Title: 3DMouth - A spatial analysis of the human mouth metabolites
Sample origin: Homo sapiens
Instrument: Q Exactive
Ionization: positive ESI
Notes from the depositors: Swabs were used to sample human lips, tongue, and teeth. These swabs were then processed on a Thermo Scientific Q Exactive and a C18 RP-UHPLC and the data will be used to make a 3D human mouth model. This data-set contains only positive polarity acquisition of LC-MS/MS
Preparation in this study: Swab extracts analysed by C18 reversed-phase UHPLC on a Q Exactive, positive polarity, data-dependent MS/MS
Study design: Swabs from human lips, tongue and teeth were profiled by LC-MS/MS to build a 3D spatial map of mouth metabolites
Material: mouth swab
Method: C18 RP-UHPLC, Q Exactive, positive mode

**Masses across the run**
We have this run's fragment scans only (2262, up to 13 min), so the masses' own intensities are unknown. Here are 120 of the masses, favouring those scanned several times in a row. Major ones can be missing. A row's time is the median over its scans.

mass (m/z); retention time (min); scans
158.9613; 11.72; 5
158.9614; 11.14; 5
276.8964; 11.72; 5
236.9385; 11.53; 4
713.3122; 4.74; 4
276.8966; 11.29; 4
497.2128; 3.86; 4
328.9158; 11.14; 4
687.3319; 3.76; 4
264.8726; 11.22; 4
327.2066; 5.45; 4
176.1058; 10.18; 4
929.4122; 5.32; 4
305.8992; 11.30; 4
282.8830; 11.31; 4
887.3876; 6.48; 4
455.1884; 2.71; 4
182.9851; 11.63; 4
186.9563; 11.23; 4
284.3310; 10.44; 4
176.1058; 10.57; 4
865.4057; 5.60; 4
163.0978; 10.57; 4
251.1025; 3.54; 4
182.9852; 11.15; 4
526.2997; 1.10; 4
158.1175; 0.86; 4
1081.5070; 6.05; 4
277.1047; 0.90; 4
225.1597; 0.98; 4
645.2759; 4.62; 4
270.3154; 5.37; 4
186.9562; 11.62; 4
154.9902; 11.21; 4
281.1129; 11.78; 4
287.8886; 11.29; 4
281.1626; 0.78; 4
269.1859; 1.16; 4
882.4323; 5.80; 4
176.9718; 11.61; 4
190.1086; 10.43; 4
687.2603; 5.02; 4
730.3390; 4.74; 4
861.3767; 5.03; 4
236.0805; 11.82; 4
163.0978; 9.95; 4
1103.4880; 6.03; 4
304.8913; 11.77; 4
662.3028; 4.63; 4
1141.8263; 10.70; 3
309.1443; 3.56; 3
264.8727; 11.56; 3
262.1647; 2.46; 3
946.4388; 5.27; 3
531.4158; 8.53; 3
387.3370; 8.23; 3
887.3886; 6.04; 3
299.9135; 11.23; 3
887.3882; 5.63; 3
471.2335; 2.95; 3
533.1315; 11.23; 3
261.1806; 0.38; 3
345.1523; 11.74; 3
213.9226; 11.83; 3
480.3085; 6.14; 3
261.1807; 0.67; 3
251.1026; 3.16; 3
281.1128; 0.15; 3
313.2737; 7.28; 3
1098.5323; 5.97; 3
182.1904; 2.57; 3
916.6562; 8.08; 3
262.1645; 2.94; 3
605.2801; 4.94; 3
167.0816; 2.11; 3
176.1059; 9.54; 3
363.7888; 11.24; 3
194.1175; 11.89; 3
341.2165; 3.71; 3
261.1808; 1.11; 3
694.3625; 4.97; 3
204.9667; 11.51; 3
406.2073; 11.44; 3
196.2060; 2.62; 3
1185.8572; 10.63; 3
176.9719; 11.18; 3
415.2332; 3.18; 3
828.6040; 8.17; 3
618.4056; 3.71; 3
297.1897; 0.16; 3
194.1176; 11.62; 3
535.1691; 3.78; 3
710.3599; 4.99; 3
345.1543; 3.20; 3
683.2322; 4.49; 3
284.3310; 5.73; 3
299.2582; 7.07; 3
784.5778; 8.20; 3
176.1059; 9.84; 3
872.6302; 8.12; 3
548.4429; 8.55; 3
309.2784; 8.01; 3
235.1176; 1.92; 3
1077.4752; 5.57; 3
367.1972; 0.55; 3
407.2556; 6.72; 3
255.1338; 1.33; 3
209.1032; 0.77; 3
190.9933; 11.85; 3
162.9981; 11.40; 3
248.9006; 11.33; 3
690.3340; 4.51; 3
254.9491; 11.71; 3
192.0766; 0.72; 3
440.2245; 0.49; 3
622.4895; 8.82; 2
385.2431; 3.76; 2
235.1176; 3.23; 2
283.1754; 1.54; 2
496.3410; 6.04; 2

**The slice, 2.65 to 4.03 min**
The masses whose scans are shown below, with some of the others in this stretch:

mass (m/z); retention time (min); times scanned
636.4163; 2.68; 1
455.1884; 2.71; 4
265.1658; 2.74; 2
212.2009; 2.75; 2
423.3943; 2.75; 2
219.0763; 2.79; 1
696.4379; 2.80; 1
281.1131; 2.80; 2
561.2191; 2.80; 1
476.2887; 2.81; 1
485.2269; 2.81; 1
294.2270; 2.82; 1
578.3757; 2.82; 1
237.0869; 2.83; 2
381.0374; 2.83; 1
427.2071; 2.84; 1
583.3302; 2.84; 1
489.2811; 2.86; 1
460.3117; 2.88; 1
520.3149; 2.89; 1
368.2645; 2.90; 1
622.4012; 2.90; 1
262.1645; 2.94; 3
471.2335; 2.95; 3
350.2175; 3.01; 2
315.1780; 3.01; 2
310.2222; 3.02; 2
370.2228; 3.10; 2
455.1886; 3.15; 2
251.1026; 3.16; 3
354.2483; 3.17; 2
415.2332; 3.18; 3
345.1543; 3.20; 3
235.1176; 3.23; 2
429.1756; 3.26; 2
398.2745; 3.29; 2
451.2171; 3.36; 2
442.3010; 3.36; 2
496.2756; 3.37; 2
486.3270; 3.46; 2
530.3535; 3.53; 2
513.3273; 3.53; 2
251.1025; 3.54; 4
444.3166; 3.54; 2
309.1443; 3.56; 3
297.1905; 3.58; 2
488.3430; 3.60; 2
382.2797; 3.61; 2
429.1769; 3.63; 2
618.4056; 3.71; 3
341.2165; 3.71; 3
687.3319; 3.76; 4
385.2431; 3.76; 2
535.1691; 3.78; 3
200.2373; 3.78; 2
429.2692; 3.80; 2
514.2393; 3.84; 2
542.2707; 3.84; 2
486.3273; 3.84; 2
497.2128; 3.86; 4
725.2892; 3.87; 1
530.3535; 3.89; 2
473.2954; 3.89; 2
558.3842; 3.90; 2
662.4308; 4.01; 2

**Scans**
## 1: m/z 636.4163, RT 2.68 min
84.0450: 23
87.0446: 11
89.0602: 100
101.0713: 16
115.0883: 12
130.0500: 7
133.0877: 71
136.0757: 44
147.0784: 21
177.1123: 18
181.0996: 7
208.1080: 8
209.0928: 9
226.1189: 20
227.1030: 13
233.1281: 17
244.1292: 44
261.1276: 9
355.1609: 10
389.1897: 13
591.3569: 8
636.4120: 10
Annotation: Ion formula C28H62NO14+; adduct and structure open. A better scan would help confirm this.

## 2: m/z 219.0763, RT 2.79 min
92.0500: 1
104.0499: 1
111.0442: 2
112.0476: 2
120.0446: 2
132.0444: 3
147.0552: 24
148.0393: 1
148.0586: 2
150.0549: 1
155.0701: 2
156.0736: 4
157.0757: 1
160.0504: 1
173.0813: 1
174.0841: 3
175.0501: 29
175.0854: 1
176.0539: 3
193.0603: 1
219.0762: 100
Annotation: Peaks explained: 175.0501 C9H7N2O2+, 147.0552 C8H7N2O+, 132.0444 C8H6NO+, 111.0442 C6H7O2+. Likely formula C11H10N2O3 ([M+H]+, ion C11H11N2O3+). (p = 0.72)

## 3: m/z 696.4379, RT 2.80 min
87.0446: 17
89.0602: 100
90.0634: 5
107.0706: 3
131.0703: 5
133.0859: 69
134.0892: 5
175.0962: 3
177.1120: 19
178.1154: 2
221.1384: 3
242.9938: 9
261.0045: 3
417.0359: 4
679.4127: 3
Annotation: Likely HO-PEG15-OH, OCCOCCOCCOCCOCCOCCOCCOCCOCCOCCOCCOCCOCCOCCOCCO (C30H62O16, [M+NH4]+). (p = 0.88). Class: Organooxygen compounds.
Ranked candidates for C30H62O16 [M+NH4]+:
- 88% HO-PEG15-OH, OCCOCCOCCOCCOCCOCCOCCOCCOCCOCCOCCOCCOCCOCCOCCO
- 12% something else

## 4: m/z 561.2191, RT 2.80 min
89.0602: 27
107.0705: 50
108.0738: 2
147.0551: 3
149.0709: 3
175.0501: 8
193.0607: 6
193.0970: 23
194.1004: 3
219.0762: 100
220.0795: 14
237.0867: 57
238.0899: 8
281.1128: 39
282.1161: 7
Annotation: By mass alone: 107.0705 C4H11O3+, 89.0602 C4H9O2+. Possible markers: 89.0602 (polyethylene glycol unit).

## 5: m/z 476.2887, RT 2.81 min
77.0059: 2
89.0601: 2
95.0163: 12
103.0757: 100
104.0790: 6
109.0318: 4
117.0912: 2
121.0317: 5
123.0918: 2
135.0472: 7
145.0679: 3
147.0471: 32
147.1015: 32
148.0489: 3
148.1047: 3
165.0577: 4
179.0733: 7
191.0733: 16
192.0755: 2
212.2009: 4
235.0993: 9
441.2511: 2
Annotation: Tentative composition C20H46NO9S+. (p = 0.69)

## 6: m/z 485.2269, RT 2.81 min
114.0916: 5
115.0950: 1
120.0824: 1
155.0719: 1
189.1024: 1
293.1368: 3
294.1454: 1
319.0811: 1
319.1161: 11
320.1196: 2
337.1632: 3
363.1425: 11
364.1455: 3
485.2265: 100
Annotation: Peaks explained: 363.1425 C18H20N4NaO3+, 337.1632 C17H22N4NaO2+, 319.1161 C16H16N4NaO2+, 189.1024 C11H13N2O+, 114.0916 C6H12NO+. Likely formula C25H30N6O3 ([M+Na]+, ion C25H30N6NaO3+). (p = 0.79)

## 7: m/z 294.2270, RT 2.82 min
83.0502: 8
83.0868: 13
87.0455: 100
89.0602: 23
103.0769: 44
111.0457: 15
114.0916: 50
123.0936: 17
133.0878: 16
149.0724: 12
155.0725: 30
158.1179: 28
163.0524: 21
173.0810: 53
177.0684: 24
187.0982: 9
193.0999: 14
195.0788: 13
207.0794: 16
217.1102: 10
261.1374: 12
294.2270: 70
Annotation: Tentative composition C14H32NO5+. A better scan would help confirm this.

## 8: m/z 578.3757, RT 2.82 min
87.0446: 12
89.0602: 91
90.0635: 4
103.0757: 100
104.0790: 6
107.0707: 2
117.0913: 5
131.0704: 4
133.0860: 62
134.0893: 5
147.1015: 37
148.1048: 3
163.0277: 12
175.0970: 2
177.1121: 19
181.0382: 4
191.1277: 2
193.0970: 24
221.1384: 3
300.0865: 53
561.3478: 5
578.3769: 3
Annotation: Tentatively COCCOCCOCCOCCOCCOCCOCCOCCOCCOCCOCCOCCO (C25H52O13, [M+NH4]+). (p = 0.69). Class: Organooxygen compounds.
Ranked candidates for C25H52O13 [M+NH4]+:
- 69% COCCOCCOCCOCCOCCOCCOCCOCCOCCOCCOCCOCCO
- 31% something else

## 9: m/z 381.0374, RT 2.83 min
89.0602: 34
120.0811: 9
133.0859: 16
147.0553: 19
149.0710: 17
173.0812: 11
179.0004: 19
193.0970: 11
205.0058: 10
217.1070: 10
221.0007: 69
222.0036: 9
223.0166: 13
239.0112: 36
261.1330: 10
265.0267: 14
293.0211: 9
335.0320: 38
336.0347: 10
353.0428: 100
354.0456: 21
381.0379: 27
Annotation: Likely metal adduct ion. (p = 0.66)

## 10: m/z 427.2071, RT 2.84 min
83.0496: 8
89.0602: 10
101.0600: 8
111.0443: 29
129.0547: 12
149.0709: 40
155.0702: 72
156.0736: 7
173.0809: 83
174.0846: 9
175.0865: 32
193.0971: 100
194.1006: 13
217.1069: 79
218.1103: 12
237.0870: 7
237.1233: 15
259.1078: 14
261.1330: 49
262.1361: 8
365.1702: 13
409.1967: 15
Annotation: Likely formula C20H30N2O8 ([M+H]+, ion C20H31N2O8+). (p = 0.88)

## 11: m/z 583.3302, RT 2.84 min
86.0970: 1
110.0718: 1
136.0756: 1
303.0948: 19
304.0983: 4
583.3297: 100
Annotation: Comes out with scan 8, and the two masses fit one molecule, C25H52O13, as [M+NH4]+ there and [M+Na]+ here. Tentatively COCCOCCOCCOCCOCCOCCOCCOCCOCCOCCOCCOCCO (C25H52O13, [M+Na]+). (p = 0.65) Class: Organooxygen compounds. Another ion of the same compound would help confirm this.

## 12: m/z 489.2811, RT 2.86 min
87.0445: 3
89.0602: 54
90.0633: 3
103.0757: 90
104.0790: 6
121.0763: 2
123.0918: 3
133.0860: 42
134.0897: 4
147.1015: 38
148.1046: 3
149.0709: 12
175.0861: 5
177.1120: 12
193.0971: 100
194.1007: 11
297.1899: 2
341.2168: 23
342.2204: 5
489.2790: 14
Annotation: Assigned ions: 193.0971 C10H13N2O2+, 133.0860 C6H13O3+, 103.0757 C5H11O2+, 89.0602 C4H9O2+. Likely formula C23H40N2O9 ([M+H]+, ion C23H41N2O9+). (p = 0.83)

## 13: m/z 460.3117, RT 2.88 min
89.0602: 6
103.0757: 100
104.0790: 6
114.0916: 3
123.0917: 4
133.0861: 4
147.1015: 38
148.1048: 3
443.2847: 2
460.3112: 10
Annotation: Tentatively COCCOCCOCCOCCOCCOCCOCCOCCOCCOC (C20H42O10, [M+NH4]+). (p = 0.64).
Ranked candidates for C20H42O10 [M+NH4]+:
- 64% COCCOCCOCCOCCOCCOCCOCCOCCOCCOC
- 36% something else

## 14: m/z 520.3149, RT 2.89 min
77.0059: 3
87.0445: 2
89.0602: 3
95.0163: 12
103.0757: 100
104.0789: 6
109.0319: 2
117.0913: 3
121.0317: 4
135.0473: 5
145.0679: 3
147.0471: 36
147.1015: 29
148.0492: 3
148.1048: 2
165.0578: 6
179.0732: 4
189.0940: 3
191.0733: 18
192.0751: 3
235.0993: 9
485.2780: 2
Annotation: Tentative composition C22H50NO10S+. (p = 0.85)

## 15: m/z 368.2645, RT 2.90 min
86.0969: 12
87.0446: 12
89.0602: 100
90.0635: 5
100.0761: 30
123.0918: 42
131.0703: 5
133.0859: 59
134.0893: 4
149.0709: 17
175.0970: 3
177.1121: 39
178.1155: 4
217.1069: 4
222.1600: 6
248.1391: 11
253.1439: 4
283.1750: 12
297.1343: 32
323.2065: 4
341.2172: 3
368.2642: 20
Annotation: By mass alone: 123.0918 C7H11N2+, 89.0602 C4H9O2+, 87.0446 C4H7O2+, 86.0969 C5H12N+. Possible markers: 89.0602 (polyethylene glycol unit).

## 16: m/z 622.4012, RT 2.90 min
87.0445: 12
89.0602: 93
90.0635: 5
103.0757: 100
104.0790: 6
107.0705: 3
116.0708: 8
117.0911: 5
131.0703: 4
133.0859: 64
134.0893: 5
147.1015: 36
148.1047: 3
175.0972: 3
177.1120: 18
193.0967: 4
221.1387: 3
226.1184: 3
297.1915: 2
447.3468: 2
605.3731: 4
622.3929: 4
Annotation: Peaks explained: 147.1015 C7H15O3+, 133.0859 C6H13O3+, 103.0757 C5H11O2+, 89.0602 C4H9O2+. Tentatively COCCOCCOCCOCCOCCOCCOCCOCCOCCOCCOCCOCCOCCO (C27H56O14, [M+NH4]+). (p = 0.65). Class: Organooxygen compounds.
Ranked candidates for C27H56O14 [M+NH4]+:
- 65% COCCOCCOCCOCCOCCOCCOCCOCCOCCOCCOCCOCCOCCO
- 35% something else

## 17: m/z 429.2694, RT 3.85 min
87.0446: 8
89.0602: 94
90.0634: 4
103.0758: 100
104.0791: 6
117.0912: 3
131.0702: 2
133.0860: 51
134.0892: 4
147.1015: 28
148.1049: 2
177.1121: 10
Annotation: Fragment formulas: 133.0860 C6H13O3+, 103.0758 C5H11O2+, 89.0602 C4H9O2+. Likely nonaethylene glycol monomethyl ether, COCCOCCOCCOCCOCCOCCOCCOCCOCCO (C19H40O10, [M+H]+). (p = 0.76). Class: Organooxygen compounds.
Ranked candidates for C19H40O10 [M+H]+:
- 76% nonaethylene glycol monomethyl ether, COCCOCCOCCOCCOCCOCCOCCOCCOCCO
- 24% something else

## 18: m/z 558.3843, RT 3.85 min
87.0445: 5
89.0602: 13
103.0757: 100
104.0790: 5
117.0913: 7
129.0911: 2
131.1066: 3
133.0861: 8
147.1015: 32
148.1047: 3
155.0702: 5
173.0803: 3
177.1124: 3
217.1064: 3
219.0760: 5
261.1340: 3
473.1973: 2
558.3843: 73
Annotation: Peaks explained: 147.1015 C7H15O3+, 103.0757 C5H11O2+. Likely formula C26H52O11 ([M+NH4]+, ion C26H56NO11+). (p = 0.86).
Ranked candidates:
- 8% COCCOCCOCCOCCOCCOCCOCCOCCOCCCCC(=O)OC(C)(C)C as [M+NH4]+ (in silico)
- 7% CCCNCCOCCOCCOCCOCCOCCOCCOCCOCCOCCOCCOC as [M+H]+
- 3% COCCOCCOCCOCCOCCOCCOCCOCCOC(C)C(=O)OC(C)CC(C)C as [M+NH4]+
- 82% something else

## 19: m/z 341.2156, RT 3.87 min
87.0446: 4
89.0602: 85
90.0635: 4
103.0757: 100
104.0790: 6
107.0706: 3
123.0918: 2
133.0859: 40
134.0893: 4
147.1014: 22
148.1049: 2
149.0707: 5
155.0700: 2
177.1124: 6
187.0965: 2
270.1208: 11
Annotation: Tentatively COCCOCCOCCOCCOCCOCCOCCO or a related isomer (C15H32O8, [M+H]+). (p = 0.52).
Ranked candidates for C15H32O8 [M+H]+:
- 50% COCCOCCOCCOCCOCCOCCOCCO
- 50% something else

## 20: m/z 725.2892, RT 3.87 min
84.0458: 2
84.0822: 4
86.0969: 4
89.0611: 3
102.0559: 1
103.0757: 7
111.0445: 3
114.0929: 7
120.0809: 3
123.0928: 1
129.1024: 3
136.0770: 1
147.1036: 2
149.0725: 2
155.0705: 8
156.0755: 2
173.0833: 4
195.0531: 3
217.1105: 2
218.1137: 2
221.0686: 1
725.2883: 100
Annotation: Tentative composition C32H50KN2O14+. Another ion of the same compound would help confirm this. (p = 0.75)

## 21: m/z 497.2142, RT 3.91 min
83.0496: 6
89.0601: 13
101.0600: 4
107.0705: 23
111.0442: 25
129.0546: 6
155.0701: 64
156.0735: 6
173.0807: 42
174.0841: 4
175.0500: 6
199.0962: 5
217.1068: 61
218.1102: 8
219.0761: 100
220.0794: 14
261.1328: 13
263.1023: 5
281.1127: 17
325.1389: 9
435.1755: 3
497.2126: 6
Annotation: Reads as magnesium adduct ion (MgC17H37N4O9S+). (p = 0.82)

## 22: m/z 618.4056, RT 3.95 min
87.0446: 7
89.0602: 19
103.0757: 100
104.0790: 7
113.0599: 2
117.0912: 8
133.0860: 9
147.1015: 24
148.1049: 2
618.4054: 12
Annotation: Tentatively C=CCOCCOCCOCCOCCOCCOCCOCCOCCOCCOCCOCCOCCOC (C28H56O13, [M+NH4]+). (p = 0.57). Class: Organooxygen compounds.
Ranked candidates for C28H56O13 [M+NH4]+:
- 57% C=CCOCCOCCOCCOCCOCCOCCOCCOCCOCCOCCOCCOCCOC
- 5% COCCOCCOCCOCCOCCOCCOCCOCCOCCOCCOCCOC1CCCCO1
- 3% C=COCCCOCCOCCOCCOCCOCCOCCOCCOCCOCCOCCOCCOC
- 35% something else

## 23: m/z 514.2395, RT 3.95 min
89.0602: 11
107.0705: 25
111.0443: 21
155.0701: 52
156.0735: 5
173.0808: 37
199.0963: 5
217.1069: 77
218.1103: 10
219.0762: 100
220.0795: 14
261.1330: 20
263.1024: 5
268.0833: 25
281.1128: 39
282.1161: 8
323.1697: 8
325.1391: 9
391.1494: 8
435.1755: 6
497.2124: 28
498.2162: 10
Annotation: Fragments: 281.1128 C13H17N2O5+, 219.0762 C11H11N2O3+, 217.1069 C10H17O5+. Tentative composition C23H36N3O10+. (p = 0.53)

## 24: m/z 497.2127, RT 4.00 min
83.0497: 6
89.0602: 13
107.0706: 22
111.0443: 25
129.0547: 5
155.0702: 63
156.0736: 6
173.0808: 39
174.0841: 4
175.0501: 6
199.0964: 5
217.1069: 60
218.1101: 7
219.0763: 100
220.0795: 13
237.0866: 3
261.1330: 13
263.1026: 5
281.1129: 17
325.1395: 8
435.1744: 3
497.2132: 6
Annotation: Reads as magnesium adduct ion (MgC17H37N4O9S+). (p = 0.82)

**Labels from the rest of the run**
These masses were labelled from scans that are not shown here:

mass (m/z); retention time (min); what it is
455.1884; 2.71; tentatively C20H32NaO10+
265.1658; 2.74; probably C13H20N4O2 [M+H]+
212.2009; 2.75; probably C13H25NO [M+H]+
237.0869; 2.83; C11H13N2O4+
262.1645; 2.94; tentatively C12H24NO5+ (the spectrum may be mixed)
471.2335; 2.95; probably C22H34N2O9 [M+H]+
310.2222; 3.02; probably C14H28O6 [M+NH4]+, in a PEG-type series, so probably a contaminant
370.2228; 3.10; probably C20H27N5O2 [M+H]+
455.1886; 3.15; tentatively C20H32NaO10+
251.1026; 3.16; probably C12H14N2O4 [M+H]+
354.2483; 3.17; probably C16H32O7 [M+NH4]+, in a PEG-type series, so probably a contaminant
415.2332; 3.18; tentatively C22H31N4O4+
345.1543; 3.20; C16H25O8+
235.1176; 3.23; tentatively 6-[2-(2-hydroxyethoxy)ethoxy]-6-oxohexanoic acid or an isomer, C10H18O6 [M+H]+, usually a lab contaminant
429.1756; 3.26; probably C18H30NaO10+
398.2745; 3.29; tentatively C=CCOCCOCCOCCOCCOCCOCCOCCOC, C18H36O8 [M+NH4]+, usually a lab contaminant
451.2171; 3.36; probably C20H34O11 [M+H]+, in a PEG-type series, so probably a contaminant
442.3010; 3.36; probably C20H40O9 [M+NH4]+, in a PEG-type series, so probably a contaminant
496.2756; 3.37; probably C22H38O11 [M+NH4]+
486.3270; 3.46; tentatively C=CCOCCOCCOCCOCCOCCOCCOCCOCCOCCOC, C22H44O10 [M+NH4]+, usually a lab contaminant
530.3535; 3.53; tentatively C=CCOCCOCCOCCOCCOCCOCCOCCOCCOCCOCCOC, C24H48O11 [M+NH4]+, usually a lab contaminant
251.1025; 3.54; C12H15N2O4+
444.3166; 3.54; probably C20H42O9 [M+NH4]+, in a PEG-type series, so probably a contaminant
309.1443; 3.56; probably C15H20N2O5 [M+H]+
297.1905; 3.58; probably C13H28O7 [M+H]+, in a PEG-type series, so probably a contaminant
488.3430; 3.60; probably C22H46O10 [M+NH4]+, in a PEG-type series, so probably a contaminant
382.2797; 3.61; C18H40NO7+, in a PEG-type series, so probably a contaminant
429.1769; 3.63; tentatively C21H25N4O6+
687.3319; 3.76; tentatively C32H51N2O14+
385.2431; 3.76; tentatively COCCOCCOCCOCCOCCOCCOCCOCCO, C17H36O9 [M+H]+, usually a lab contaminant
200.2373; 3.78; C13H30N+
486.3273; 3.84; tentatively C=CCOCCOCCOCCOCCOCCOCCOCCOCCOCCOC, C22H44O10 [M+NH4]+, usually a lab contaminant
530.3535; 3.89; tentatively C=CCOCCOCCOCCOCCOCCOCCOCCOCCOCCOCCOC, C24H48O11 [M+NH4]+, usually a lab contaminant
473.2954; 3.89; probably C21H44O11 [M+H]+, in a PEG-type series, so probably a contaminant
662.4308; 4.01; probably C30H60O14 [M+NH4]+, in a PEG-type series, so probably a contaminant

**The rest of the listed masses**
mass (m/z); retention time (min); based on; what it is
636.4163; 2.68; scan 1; probably C28H62NO14+
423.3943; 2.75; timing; probably [2M+H]+ of the molecule that gives 212.2009 (C13H25NO)
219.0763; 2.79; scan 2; probably C11H10N2O3 [M+H]+
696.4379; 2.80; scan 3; likely HO-PEG15-OH, C30H62O16 [M+NH4]+, usually a lab contaminant
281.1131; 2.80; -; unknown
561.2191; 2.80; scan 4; unknown
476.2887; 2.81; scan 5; tentatively C20H46NO9S+, in a PEG-type series, so probably a contaminant
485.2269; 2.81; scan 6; probably C25H30N6O3 [M+Na]+
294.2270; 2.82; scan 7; tentatively C14H32NO5+, in a PEG-type series, so probably a contaminant
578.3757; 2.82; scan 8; tentatively COCCOCCOCCOCCOCCOCCOCCOCCOCCOCCOCCOCCO, C25H52O13 [M+NH4]+, usually a lab contaminant
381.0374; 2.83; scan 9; probably a metal adduct ion
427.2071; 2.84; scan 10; probably C20H30N2O8 [M+H]+
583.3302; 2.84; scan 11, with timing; probably [M+Na]+ of the molecule that gives 578.3757 (tentatively COCCOCCOCCOCCOCCOCCOCCOCCOCCOCCOCCOCCO), usually a lab contaminant
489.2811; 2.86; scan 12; probably C23H40N2O9 [M+H]+
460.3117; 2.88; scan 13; tentatively COCCOCCOCCOCCOCCOCCOCCOCCOCCOC, C20H42O10 [M+NH4]+, usually a lab contaminant
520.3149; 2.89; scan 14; tentatively C22H50NO10S+, in a PEG-type series, so probably a contaminant
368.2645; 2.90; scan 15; unknown
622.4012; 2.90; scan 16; tentatively COCCOCCOCCOCCOCCOCCOCCOCCOCCOCCOCCOCCOCCO, C27H56O14 [M+NH4]+, usually a lab contaminant
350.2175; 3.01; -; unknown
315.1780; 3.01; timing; probably [M+Na]+ of the molecule that gives 310.2222 (C14H28O6), in a PEG-type series, so probably a contaminant
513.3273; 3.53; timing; probably [M+H]+ of the molecule that gives 530.3535 (tentatively C=CCOCCOCCOCCOCCOCCOCCOCCOCCOCCOCCOC), usually a lab contaminant
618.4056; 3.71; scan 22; tentatively C=CCOCCOCCOCCOCCOCCOCCOCCOCCOCCOCCOCCOCCOC, C28H56O13 [M+NH4]+, usually a lab contaminant
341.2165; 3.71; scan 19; tentatively COCCOCCOCCOCCOCCOCCOCCO or an isomer, C15H32O8 [M+H]+, usually a lab contaminant
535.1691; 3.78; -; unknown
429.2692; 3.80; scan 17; likely nonaethylene glycol monomethyl ether, C19H40O10 [M+H]+, usually a lab contaminant
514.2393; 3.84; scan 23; tentatively C23H36N3O10+
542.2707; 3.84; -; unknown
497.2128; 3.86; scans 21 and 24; probably a magnesium adduct ion
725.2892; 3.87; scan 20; tentatively C32H50KN2O14+
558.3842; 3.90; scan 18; probably C26H52O11 [M+NH4]+, in a PEG-type series, so probably a contaminant

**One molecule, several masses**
- At 2.75 min, 2 masses probably come from one molecule, C13H25NO: 212.2009 [M+H]+ and 423.3943 [2M+H]+.
- At 2.82 min, 2 masses probably come from one molecule, tentatively COCCOCCOCCOCCOCCOCCOCCOCCOCCOCCOCCOCCO (C25H52O13), usually a lab contaminant: 578.3757 [M+NH4]+ and 583.3302 [M+Na]+.
- At 3.02 min, 2 masses probably come from one molecule, C14H28O6, in a PEG-type series, so probably a contaminant: 310.2222 [M+NH4]+ and 315.1780 [M+Na]+.
- At 3.53 min, 2 masses probably come from one molecule, tentatively C=CCOCCOCCOCCOCCOCCOCCOCCOCCOCCOCCOC (C24H48O11), usually a lab contaminant: 530.3535 [M+NH4]+ and 513.3273 [M+H]+.